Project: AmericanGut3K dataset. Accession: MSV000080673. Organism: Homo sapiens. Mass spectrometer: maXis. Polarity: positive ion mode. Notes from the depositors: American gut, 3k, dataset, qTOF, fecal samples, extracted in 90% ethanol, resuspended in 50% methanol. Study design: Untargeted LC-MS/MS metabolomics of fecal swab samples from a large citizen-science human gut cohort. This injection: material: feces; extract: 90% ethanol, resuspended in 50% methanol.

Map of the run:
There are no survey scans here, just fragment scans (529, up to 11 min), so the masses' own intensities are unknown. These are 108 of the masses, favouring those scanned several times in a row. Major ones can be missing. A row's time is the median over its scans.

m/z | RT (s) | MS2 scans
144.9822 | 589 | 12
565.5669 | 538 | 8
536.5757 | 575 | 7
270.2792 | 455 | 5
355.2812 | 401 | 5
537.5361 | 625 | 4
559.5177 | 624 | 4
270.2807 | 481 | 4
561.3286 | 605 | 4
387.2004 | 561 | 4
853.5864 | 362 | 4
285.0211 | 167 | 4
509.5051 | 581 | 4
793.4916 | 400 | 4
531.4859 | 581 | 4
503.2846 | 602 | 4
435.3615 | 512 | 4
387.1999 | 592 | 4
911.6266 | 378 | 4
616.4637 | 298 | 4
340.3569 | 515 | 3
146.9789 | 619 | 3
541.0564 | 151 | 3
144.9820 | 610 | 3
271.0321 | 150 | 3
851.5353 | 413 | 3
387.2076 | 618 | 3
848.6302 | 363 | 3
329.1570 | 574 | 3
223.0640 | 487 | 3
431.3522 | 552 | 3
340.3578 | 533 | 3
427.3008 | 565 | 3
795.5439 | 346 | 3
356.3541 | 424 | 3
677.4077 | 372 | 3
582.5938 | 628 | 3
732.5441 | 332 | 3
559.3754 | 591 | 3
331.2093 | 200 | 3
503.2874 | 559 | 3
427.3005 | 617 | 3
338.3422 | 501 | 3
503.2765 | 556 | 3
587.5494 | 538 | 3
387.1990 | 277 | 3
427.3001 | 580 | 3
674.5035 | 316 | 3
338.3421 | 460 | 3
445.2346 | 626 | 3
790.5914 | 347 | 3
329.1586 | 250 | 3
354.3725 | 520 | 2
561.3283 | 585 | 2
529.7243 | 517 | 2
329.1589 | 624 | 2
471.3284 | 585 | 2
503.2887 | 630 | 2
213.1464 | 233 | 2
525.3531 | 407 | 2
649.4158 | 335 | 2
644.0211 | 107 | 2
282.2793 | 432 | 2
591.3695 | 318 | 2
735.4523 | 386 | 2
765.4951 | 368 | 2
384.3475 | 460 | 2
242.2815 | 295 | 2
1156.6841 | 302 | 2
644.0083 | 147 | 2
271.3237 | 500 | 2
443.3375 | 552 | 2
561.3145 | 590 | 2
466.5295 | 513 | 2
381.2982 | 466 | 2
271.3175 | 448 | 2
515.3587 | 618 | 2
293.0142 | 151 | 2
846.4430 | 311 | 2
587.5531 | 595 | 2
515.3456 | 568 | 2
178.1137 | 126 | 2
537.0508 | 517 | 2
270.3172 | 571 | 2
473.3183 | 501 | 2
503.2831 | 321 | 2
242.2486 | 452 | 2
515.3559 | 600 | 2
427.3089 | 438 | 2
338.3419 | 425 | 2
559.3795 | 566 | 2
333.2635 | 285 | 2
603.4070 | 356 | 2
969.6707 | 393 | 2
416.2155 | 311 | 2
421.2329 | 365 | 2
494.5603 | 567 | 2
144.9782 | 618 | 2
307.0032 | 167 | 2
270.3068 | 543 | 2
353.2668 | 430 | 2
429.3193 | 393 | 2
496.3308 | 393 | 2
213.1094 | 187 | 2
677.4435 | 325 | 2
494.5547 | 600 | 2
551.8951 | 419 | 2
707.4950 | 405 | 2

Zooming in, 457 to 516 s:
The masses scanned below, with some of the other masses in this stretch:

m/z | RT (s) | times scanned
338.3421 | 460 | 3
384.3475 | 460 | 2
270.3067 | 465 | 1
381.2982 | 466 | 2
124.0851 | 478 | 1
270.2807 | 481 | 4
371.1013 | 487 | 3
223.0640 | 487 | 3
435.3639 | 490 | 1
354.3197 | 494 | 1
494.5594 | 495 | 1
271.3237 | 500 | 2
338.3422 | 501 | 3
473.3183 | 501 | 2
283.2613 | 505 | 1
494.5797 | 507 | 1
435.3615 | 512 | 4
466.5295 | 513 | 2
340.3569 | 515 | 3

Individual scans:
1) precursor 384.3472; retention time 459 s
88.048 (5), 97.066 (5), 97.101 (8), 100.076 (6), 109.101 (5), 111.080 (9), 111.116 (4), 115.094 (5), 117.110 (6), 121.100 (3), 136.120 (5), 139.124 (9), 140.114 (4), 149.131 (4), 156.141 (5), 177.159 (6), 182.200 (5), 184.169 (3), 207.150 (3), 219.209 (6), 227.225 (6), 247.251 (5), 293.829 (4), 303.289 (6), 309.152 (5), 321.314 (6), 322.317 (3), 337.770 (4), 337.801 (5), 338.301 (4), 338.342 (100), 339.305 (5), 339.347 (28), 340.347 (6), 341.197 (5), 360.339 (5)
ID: Likely formula C23H45NO3 ([M+H]+, ion C23H46NO3+).
Annotated peaks: 338.342: C22H44NO+ (loss of CH2O2); 321.314: C22H41O+ (loss of CH5NO2); 303.289: C18H39O3+ (loss of C5H7N); 111.116: C8H15+; 111.080: C7H11O+; 109.101: C8H13+; 100.076: C5H10NO+; 97.101: C7H13+

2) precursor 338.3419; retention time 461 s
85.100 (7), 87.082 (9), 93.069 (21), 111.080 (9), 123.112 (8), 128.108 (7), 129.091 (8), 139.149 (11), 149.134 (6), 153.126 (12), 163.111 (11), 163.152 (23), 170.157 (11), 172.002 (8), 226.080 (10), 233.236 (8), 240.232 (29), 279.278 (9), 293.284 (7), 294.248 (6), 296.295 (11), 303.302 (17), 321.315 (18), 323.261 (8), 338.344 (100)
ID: Precursor loses NH3 to 321.315, C3H6 to 296.295, C2H7N to 293.284. Small ions: 139.149 C10H19+, 128.108 C7H14NO+, 93.069 C7H9+, 85.100 C6H13+.

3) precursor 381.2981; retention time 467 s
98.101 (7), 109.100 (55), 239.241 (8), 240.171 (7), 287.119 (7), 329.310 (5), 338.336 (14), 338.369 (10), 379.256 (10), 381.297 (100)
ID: Ion formula C21H42NaO4+; adduct and structure open. This ion alone may not settle the call.

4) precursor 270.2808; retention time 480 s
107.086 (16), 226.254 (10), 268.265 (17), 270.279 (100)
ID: Best ion formula, uncertain: C17H36NO+. This scan alone may not settle the call.
Annotated peaks: 270.279: C17H36NO+ precursor; 226.254: C15H32N+ (loss of C2H4O); 107.086: C8H11+

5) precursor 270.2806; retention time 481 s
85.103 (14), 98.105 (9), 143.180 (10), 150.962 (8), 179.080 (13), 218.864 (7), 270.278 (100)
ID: Best ion formula, uncertain: C17H36NO+. This scan alone may not settle the call.

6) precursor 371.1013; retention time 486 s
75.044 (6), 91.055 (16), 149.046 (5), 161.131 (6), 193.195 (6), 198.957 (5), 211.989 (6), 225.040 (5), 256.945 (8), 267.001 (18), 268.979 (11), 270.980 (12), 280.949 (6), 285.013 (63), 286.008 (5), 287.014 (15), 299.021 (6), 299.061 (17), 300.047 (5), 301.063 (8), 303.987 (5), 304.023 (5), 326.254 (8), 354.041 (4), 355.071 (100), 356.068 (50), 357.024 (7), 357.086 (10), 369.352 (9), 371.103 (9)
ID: Reads as siloxane background ion.

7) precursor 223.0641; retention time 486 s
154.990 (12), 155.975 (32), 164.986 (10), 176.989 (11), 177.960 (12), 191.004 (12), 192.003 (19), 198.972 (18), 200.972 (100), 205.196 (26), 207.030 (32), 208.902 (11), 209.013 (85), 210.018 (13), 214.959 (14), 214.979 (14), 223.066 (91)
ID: Best ion formula, uncertain: C9H19S3+. This scan alone may not settle the call. Some main peaks are unassigned, so the spectrum may be mixed.

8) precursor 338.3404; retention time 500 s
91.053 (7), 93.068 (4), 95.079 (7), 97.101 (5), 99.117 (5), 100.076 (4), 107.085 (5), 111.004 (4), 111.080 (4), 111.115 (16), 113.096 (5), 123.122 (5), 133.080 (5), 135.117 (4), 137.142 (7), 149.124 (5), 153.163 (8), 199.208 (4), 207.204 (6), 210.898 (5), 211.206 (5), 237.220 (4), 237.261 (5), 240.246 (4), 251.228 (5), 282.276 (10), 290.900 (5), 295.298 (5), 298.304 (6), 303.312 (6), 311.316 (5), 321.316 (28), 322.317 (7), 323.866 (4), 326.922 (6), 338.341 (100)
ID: Best ion formula, uncertain: C22H44NO+.

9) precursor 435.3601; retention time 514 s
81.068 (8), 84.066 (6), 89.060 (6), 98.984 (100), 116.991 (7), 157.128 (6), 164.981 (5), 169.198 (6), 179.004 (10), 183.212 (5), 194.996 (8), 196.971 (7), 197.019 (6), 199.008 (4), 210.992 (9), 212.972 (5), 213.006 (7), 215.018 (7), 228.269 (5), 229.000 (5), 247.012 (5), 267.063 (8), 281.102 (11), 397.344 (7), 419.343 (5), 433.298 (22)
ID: [M+H]+ of C24H51O4P; best candidate, uncertain: Tris(2-ethylhexyl)phosphate, CCCCC(CC)COP(=O)(OCC(CC)CCCC)OCC(CC)CCCC.
Structure candidates for C24H51O4P [M+H]+, most likely first: Tris(2-ethylhexyl)phosphate, CCCCC(CC)COP(=O)(OCC(CC)CCCC)OCC(CC)CCCC (0.57); something else (0.43)
Annotated peaks: 98.984: H4O4P+

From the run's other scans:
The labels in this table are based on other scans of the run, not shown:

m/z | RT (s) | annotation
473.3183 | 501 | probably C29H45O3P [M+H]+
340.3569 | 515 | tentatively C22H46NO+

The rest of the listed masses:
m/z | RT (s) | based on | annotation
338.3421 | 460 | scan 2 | unassigned
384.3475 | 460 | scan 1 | probably C23H45NO3 [M+H]+
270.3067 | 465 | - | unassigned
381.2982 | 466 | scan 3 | probably C21H42NaO4+
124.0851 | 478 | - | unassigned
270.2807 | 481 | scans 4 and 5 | tentatively C17H36NO+
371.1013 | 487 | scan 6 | probably a siloxane background ion
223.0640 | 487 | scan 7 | tentatively C9H19S3+ (the spectrum may be mixed)
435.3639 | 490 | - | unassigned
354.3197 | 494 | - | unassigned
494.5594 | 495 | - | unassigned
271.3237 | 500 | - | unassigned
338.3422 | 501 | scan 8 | tentatively C22H44NO+
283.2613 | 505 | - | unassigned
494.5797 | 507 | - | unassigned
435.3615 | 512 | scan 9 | tentatively Tris(2-ethylhexyl)phosphate, C24H51O4P [M+H]+, usually a lab contaminant
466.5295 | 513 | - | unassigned